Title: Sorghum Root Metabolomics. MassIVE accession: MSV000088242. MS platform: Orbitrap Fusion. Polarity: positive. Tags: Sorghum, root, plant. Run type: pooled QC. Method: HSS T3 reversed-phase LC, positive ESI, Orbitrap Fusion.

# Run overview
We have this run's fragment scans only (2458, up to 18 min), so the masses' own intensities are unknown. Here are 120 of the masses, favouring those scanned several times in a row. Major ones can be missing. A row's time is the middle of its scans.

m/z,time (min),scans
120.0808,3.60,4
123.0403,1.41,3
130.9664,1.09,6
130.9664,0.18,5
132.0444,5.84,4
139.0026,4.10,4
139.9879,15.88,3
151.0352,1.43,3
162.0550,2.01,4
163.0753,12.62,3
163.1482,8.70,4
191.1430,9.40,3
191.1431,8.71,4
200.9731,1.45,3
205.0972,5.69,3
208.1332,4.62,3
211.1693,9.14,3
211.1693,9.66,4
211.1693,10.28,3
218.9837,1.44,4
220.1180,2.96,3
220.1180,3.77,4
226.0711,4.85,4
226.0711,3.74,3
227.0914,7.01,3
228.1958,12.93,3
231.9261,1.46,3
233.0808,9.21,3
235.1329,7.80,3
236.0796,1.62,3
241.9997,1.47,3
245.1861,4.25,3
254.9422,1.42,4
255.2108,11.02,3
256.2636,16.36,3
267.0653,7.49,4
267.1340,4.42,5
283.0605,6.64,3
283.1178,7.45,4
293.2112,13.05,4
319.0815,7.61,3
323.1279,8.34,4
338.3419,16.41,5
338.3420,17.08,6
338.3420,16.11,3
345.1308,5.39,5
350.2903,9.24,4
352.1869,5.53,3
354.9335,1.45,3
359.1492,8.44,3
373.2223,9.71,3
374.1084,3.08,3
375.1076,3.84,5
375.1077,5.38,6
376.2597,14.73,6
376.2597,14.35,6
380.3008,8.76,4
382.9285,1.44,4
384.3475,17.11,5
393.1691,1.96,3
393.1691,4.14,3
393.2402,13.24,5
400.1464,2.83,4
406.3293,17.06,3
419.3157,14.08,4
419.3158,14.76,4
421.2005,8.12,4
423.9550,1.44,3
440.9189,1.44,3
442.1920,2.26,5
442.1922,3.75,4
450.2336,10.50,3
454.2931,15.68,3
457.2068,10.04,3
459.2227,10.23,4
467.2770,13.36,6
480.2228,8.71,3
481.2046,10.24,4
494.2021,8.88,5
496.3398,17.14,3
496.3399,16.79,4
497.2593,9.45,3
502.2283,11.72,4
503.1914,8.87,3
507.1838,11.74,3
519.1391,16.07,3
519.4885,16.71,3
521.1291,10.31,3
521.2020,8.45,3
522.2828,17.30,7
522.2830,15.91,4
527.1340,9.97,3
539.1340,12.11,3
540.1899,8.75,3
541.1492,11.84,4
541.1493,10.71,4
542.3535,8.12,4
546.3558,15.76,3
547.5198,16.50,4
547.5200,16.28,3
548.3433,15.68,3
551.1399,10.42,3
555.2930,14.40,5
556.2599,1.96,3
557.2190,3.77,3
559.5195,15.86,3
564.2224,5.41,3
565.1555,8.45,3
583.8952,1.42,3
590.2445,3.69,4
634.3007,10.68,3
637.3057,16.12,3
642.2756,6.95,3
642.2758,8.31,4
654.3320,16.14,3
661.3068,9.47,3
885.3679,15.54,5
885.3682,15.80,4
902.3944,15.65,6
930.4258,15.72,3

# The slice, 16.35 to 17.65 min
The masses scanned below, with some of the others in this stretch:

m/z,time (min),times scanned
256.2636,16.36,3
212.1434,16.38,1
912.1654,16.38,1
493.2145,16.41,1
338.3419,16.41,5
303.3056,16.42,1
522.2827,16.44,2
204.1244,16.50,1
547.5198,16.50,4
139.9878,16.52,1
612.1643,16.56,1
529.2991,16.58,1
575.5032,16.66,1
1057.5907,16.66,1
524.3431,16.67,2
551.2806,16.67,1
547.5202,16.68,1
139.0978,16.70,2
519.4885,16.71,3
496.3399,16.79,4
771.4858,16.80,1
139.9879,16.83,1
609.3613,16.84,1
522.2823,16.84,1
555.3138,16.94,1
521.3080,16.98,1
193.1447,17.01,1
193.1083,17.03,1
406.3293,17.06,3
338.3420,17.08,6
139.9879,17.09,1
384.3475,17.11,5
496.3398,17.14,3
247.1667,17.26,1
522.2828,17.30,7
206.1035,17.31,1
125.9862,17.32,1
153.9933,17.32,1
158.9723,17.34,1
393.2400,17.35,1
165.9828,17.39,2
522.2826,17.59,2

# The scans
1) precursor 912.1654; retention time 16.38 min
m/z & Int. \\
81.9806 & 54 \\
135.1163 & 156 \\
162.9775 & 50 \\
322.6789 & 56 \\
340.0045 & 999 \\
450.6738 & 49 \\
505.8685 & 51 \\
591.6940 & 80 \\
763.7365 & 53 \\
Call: Tentatively 3-Hydroxy-3-methylglutaryl-CoA, CC(O)(CC(=O)O)CC(=O)SCCNC(=O)CCNC(=O)C(O)C(C)(C)COP(=O)(O)OP(=O)(O)OCC1OC(n2cnc3c(N)ncnc32)C(O)C1OP(=O)(O)O (C27H44N7O20P3S, [M+H]+). Confidence 0.65.
Possible structures for C27H44N7O20P3S [M+H]+ (probability): 3-Hydroxy-3-methylglutaryl-CoA, CC(O)(CC(=O)O)CC(=O)SCCNC(=O)CCNC(=O)C(O)C(C)(C)COP(=O)(O)OP(=O)(O)OCC1OC(n2cnc3c(N)ncnc32)C(O)C1OP(=O)(O)O: 65%; something else: 35%
Annotated peaks: 135.1163 C10H15+

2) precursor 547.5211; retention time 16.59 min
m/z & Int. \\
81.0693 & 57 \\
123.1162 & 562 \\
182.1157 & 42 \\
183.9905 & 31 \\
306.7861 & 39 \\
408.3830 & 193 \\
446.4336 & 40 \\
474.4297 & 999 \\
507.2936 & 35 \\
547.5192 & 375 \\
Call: C35H67N2O2+; most likely C35H66N2O2 as [M+H]+. No structure assigned. Confidence 0.91.
Possible structures for C35H66N2O2 [M+H]+ (probability): CCCCCCCCCCCCCCCCCCCCCCC1CC(=O)N(C2CC(C)(C)NC(C)(C)C2)C1=O (in silico): 18%; CCCCCCCCCCCCCCCCC(C)C(C)CC1C(=O)N(C2CC(C)(C)NC(C)(C)C2)C(=O)C1C: 5%; CCCCCCCCCCCCCCCCCCC(C)CC1C(=O)N(C2CC(C)(C)NC(C)(C)C2)C(=O)C1C: 4%; something else: 73%
Annotated peaks: 547.5192 C35H67N2O2+ (precursor); 474.4297 C31H56NO2+ loss of C4H11N; 408.3830 C26H50NO2+ loss of C9H17N; 123.1162 C9H15+; 81.0693 C6H9+

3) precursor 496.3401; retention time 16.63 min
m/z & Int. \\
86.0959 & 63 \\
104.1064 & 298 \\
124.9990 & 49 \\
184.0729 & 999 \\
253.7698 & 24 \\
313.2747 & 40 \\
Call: LPC 16:0, C24H50NO7P, [M+H]+; lysophosphatidylcholine by its class-specific fragments.
Annotated peaks: 184.0729 C5H15NO4P+; 124.9990 C2H6O4P+; 104.1064 C5H14NO+; 86.0959 C5H12N+

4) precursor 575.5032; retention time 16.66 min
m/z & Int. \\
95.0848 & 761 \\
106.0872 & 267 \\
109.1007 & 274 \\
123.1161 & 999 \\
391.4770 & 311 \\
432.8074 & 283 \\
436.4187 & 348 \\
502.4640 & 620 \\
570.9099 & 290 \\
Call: Best ion formula, uncertain: C37H67O4+.

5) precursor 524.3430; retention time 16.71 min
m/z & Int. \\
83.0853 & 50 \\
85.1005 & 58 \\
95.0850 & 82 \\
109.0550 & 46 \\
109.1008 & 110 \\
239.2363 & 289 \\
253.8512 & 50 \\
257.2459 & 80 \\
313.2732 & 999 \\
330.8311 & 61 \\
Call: C25H50NO10+; most likely C25H46O10 as [M+NH4]+. No structure assigned. Confidence 0.97. Likely class: Fatty Acyls.
Possible structures for C25H46O10 [M+NH4]+ (probability): CCCCCCCCCCCCCCCC(=O)OCC(O)COC1OC(C(=O)O)C(O)C(O)C1O (in silico): 15%; CCCCCCCCCCCCCCCC(=O)OCC(CO)OC1OC(C(=O)O)C(O)C(O)C1O (in silico): 5%; something else: 80%
Annotated peaks: 313.2732 C19H37O3+; 257.2459 C16H33O2+; 239.2363 C16H31O+; 109.1008 C8H13+; 95.0850 C7H11+; 85.1005 C6H13+; 83.0853 C6H11+

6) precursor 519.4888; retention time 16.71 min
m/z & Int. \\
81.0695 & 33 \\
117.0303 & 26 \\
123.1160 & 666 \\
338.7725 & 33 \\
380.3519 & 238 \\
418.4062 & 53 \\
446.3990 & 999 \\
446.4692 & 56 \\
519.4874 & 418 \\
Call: Best ion formula, uncertain: C33H63N2O2+. Confidence 0.79.
Annotated peaks: 519.4874 C33H63N2O2+ (precursor); 446.4692 C31H60N+ loss of C2H3NO2; 446.3990 C29H52NO2+ loss of C4H11N; 380.3519 C24H46NO2+ loss of C9H17N; 123.1160 C9H15+

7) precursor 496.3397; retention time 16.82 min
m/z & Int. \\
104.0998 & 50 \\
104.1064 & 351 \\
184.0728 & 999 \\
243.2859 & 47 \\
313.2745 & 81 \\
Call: Level 3: LPC 16:0 | C24H50NO7P | [M+H]+.
Annotated peaks: 184.0728 C5H15NO4P+; 104.1064 C5H14NO+

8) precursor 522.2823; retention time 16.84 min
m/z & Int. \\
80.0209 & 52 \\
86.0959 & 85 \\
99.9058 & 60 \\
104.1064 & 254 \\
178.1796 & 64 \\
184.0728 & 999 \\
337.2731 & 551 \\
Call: C24H45NO9P+; most likely C24H44NO9P as [M+H]+. No structure assigned. Confidence 0.94. Likely class: Glycerophospholipids.
Annotated peaks: 337.2731 C21H37O3+ loss of C3H8NO6P; 184.0728 C5H15NO4P+; 104.1064 C5H14NO+; 86.0959 C5H12N+

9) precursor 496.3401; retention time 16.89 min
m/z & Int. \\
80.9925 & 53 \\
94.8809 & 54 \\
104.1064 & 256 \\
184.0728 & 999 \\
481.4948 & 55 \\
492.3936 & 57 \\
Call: [M+H]+ of LPC 16:0, C24H50NO7P (rule-based lipid annotation). The spectrum gives chain length, not branching or attachment site.
Annotated peaks: 184.0728 C5H15NO4P+; 104.1064 C5H14NO+

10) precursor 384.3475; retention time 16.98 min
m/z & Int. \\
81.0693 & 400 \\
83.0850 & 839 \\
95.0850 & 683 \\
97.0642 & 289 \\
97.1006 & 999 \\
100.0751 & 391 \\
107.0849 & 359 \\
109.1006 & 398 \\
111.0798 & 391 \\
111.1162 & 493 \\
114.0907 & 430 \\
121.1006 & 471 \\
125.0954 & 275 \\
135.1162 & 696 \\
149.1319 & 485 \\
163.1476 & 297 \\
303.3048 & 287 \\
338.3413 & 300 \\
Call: C23H46NO3+; most likely C23H45NO3 as [M+H]+. No structure assigned. Confidence 0.97. Likely class: Fatty Acyls.
Possible structures for C23H45NO3 [M+H]+ (probability): 23-amino-23-oxotricosanoic acid, NC(=O)CCCCCCCCCCCCCCCCCCCCCC(=O)O: 13%; something else: 87%
Annotated peaks: 338.3413 C22H44NO+ loss of CH2O2; 163.1476 C12H19+; 149.1319 C11H17+; 135.1162 C10H15+; 125.0954 C8H13O+; 121.1006 C9H13+; 114.0907 C6H12NO+; 111.1162 C8H15+; 111.0798 C7H11O+; 109.1006 C8H13+; 107.0849 C8H11+; 100.0751 C5H10NO+; 97.1006 C7H13+; 97.0642 C6H9O+; 95.0850 C7H11+; 83.0850 C6H11+; 81.0693 C6H9+

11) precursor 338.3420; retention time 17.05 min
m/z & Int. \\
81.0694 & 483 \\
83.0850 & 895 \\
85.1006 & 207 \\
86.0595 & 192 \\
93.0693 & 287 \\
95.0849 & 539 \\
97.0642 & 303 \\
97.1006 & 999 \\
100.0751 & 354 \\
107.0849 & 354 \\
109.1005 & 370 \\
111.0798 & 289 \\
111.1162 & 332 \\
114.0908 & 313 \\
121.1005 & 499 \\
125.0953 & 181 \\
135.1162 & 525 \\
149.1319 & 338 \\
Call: Composition C22H44NO+; not identified further. Confidence 1.00.
Annotated peaks: 149.1319 C11H17+; 135.1162 C10H15+; 125.0953 C8H13O+; 121.1005 C9H13+; 114.0908 C6H12NO+; 111.1162 C8H15+; 111.0798 C7H11O+; 109.1005 C8H13+; 107.0849 C8H11+; 100.0751 C5H10NO+; 97.1006 C7H13+; 97.0642 C6H9O+; 95.0849 C7H11+; 93.0693 C7H9+; 86.0595 C4H8NO+; 85.1006 C6H13+; 83.0850 C6H11+; 81.0694 C6H9+

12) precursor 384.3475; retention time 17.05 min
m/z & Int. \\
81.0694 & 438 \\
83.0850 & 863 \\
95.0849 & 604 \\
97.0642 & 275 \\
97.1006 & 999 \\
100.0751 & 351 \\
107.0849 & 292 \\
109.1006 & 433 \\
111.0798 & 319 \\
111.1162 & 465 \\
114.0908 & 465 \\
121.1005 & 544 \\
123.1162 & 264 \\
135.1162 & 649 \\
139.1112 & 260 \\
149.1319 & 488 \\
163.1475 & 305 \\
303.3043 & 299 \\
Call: C23H46NO3+; most likely C23H45NO3 as [M+H]+. No structure assigned. Confidence 0.97. Likely class: Fatty Acyls.
Possible structures for C23H45NO3 [M+H]+ (probability): 23-amino-23-oxotricosanoic acid, NC(=O)CCCCCCCCCCCCCCCCCCCCCC(=O)O: 13%; something else: 87%
Annotated peaks: 303.3043 C22H39+; 163.1475 C12H19+; 149.1319 C11H17+; 139.1112 C9H15O+; 135.1162 C10H15+; 123.1162 C9H15+; 121.1005 C9H13+; 114.0908 C6H12NO+; 111.1162 C8H15+; 111.0798 C7H11O+; 109.1006 C8H13+; 107.0849 C8H11+; 100.0751 C5H10NO+; 97.1006 C7H13+; 97.0642 C6H9O+; 95.0849 C7H11+; 83.0850 C6H11+; 81.0694 C6H9+

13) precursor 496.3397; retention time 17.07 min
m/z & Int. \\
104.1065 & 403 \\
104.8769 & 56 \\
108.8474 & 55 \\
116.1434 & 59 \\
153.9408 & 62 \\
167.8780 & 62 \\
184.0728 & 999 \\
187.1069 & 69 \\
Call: Level 3: LPC 16:0 | C24H50NO7P | [M+H]+.
Annotated peaks: 184.0728 C5H15NO4P+; 116.1434 C7H18N+; 104.1065 C5H14NO+

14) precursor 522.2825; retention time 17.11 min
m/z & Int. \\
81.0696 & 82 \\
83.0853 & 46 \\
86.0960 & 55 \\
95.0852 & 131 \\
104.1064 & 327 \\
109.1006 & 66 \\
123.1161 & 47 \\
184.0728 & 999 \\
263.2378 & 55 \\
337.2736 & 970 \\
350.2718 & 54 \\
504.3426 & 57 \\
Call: C24H45NO9P+; most likely C24H44NO9P as [M+H]+. No structure assigned. Confidence 0.96. Likely class: Glycerophospholipids.
Annotated peaks: 184.0728 C5H15NO4P+; 123.1161 C9H15+; 109.1006 C8H13+; 104.1064 C5H14NO+; 95.0852 C7H11+; 86.0960 C5H12N+; 83.0853 C6H11+; 81.0696 C6H9+

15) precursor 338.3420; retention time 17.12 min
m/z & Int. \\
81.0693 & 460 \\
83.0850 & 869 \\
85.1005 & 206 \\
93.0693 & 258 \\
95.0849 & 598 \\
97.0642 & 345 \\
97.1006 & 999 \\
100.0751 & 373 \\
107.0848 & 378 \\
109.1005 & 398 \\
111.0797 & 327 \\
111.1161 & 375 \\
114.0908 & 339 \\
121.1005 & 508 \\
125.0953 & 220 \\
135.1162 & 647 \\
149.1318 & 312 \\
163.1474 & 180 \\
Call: Composition C22H44NO+; not identified further. Confidence 1.00. Likely class: Fatty Acyls.
Annotated peaks: 163.1474 C12H19+; 149.1318 C11H17+; 135.1162 C10H15+; 125.0953 C8H13O+; 121.1005 C9H13+; 114.0908 C6H12NO+; 111.1161 C8H15+; 111.0797 C7H11O+; 109.1005 C8H13+; 107.0848 C8H11+; 100.0751 C5H10NO+; 97.1006 C7H13+; 97.0642 C6H9O+; 95.0849 C7H11+; 93.0693 C7H9+; 85.1005 C6H13+; 83.0850 C6H11+; 81.0693 C6H9+

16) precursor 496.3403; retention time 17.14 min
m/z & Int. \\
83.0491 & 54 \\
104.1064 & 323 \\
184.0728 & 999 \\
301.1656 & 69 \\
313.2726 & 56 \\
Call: Level 3: LPC 16:0 | C24H50NO7P | [M+H]+.
Annotated peaks: 313.2726 C19H37O3+ loss of C5H14NO4P; 184.0728 C5H15NO4P+; 104.1064 C5H14NO+; 83.0491 C5H7O+

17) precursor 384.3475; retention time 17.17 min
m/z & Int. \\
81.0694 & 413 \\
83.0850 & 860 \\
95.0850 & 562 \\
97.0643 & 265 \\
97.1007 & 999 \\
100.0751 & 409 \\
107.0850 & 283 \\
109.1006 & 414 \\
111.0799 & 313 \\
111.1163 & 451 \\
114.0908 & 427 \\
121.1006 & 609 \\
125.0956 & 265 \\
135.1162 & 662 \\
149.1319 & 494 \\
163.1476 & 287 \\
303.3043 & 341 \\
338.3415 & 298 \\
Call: C23H46NO3+; most likely C23H45NO3 as [M+H]+. No structure assigned. Confidence 0.91.
Possible structures for C23H45NO3 [M+H]+ (probability): 23-amino-23-oxotricosanoic acid, NC(=O)CCCCCCCCCCCCCCCCCCCCCC(=O)O: 15%; something else: 85%
Annotated peaks: 338.3415 C22H44NO+ loss of CH2O2; 303.3043 C22H39+; 163.1476 C12H19+; 149.1319 C11H17+; 135.1162 C10H15+; 125.0956 C8H13O+; 121.1006 C9H13+; 114.0908 C6H12NO+; 111.1163 C8H15+; 111.0799 C7H11O+; 109.1006 C8H13+; 107.0850 C8H11+; 100.0751 C5H10NO+; 97.1007 C7H13+; 97.0643 C6H9O+; 95.0850 C7H11+; 83.0850 C6H11+; 81.0694 C6H9+

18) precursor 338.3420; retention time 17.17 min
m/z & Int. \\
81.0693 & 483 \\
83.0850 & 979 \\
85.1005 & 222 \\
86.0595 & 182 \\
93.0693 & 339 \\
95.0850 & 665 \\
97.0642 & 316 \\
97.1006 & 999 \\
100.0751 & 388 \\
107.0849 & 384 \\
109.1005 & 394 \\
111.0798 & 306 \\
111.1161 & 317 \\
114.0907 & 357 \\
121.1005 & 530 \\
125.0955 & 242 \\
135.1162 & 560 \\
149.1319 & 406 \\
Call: Composition C22H44NO+; not identified further. Confidence 1.00. Likely class: Fatty Acyls. Possibly formed in the source.
Annotated peaks: 149.1319 C11H17+; 135.1162 C10H15+; 125.0955 C8H13O+; 121.1005 C9H13+; 114.0907 C6H12NO+; 111.1161 C8H15+; 111.0798 C7H11O+; 109.1005 C8H13+; 107.0849 C8H11+; 100.0751 C5H10NO+; 97.1006 C7H13+; 97.0642 C6H9O+; 95.0850 C7H11+; 93.0693 C7H9+; 86.0595 C4H8NO+; 85.1005 C6H13+; 83.0850 C6H11+; 81.0693 C6H9+

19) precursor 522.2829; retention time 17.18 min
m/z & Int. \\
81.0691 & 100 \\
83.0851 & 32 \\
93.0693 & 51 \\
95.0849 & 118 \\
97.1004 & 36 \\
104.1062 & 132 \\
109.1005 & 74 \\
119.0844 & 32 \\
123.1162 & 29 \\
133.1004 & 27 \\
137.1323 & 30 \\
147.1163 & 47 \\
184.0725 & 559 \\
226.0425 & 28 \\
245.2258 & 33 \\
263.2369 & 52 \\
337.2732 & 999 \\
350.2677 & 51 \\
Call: C24H45NO9P+; most likely C24H44NO9P as [M+H]+. No structure assigned. Confidence 0.94. Likely class: Glycerophospholipids.
Annotated peaks: 350.2677 C21H36NO3+ loss of C3H9O6P; 337.2732 C21H37O3+ loss of C3H8NO6P; 263.2369 C18H31O+; 184.0725 C5H15NO4P+; 147.1163 C11H15+; 109.1005 C8H13+; 104.1062 C5H14NO+; 95.0849 C7H11+; 93.0693 C7H9+; 81.0691 C6H9+

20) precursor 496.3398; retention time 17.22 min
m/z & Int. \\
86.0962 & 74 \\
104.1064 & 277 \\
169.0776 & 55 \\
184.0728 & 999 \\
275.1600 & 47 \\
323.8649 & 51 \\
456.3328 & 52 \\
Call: Level 3: LPC 16:0 | C24H50NO7P | [M+H]+.
Annotated peaks: 184.0728 C5H15NO4P+; 104.1064 C5H14NO+; 86.0962 C5H12N+

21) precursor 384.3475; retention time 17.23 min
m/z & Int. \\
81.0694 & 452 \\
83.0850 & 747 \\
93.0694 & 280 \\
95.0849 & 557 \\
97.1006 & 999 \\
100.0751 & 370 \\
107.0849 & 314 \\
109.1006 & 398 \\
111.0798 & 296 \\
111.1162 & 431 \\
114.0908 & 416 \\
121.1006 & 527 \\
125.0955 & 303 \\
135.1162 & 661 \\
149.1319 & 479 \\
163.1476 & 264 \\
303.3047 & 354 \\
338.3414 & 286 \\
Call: C23H46NO3+; most likely C23H45NO3 as [M+H]+. No structure assigned. Confidence 0.97. Likely class: Fatty Acyls.
Possible structures for C23H45NO3 [M+H]+ (probability): 23-amino-23-oxotricosanoic acid, NC(=O)CCCCCCCCCCCCCCCCCCCCCC(=O)O: 13%; something else: 87%
Annotated peaks: 338.3414 C22H44NO+ loss of CH2O2; 163.1476 C12H19+; 149.1319 C11H17+; 135.1162 C10H15+; 125.0955 C8H13O+; 121.1006 C9H13+; 114.0908 C6H12NO+; 111.1162 C8H15+; 111.0798 C7H11O+; 109.1006 C8H13+; 107.0849 C8H11+; 100.0751 C5H10NO+; 97.1006 C7H13+; 95.0849 C7H11+; 93.0694 C7H9+; 83.0850 C6H11+; 81.0694 C6H9+

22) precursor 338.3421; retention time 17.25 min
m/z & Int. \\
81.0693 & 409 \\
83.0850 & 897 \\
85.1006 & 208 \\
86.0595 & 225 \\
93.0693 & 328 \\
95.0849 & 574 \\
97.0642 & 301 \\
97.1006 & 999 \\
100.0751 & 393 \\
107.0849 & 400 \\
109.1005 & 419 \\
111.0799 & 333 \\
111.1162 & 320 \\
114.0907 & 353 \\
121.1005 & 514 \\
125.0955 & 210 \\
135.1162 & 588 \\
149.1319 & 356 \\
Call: Composition C22H44NO+; not identified further. Confidence 1.00. Likely class: Fatty Acyls.
Annotated peaks: 149.1319 C11H17+; 135.1162 C10H15+; 125.0955 C8H13O+; 121.1005 C9H13+; 114.0907 C6H12NO+; 111.1162 C8H15+; 111.0799 C7H11O+; 109.1005 C8H13+; 107.0849 C8H11+; 100.0751 C5H10NO+; 97.1006 C7H13+; 97.0642 C6H9O+; 95.0849 C7H11+; 93.0693 C7H9+; 86.0595 C4H8NO+; 85.1006 C6H13+; 83.0850 C6H11+; 81.0693 C6H9+

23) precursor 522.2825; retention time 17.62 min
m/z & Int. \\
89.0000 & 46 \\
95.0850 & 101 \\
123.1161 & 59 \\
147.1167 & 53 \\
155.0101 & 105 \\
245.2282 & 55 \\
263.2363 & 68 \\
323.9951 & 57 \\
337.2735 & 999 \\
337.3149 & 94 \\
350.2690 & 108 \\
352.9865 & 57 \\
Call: Composition C24H45NO9P+; not identified further. Confidence 1.00.
Annotated peaks: 337.2735 C21H37O3+ loss of C3H8NO6P; 263.2363 C18H31O+; 155.0101 C3H8O5P+; 147.1167 C11H15+; 123.1161 C9H15+; 95.0850 C7H11+

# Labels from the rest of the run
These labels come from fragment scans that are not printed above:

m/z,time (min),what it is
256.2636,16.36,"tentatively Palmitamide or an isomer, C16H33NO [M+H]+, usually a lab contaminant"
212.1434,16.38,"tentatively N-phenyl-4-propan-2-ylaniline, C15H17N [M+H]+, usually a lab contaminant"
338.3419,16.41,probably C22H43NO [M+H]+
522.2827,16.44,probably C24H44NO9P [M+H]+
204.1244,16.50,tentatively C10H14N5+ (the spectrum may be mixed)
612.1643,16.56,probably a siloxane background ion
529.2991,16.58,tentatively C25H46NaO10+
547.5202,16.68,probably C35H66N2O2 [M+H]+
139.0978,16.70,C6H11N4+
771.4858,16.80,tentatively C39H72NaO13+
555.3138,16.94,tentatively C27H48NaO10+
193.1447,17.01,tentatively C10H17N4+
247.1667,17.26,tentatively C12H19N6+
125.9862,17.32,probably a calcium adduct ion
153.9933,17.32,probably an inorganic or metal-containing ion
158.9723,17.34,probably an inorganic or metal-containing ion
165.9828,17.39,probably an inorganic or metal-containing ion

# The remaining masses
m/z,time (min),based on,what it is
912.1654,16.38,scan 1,"tentatively 3-Hydroxy-3-methylglutaryl-CoA, C27H44N7O20P3S [M+H]+"
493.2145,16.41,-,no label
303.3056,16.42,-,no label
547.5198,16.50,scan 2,probably C35H66N2O2 [M+H]+
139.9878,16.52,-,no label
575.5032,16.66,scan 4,tentatively C37H67O4+
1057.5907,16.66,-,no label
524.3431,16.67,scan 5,probably C25H46O10 [M+NH4]+
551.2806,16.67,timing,probably [M+2Na-H]+ of the molecule that gives 524.3431 (C25H46O10)
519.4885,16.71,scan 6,tentatively C33H63N2O2+
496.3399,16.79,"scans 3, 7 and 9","LPC 16:0, C24H50NO7P [M+H]+"
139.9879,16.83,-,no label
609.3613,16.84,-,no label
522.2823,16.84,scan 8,probably C24H44NO9P [M+H]+
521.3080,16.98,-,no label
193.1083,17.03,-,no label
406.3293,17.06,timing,probably [M+Na]+ of the molecule that gives 384.3475 (C23H45NO3)
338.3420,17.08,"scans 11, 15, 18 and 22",C22H44NO+
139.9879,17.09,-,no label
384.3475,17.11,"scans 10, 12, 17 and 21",probably C23H45NO3 [M+H]+
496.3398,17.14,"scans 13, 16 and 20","LPC 16:0, C24H50NO7P [M+H]+"
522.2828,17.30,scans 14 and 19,probably C24H44NO9P [M+H]+
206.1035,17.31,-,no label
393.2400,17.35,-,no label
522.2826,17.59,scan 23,C24H45NO9P+

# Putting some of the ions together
- At 16.67 min, 2 masses probably come from one molecule, C25H46O10: 524.3431 [M+NH4]+ and 551.2806 [M+2Na-H]+.
- At 17.11 min, 2 masses probably come from one molecule, C23H45NO3: 384.3475 [M+H]+ and 406.3293 [M+Na]+.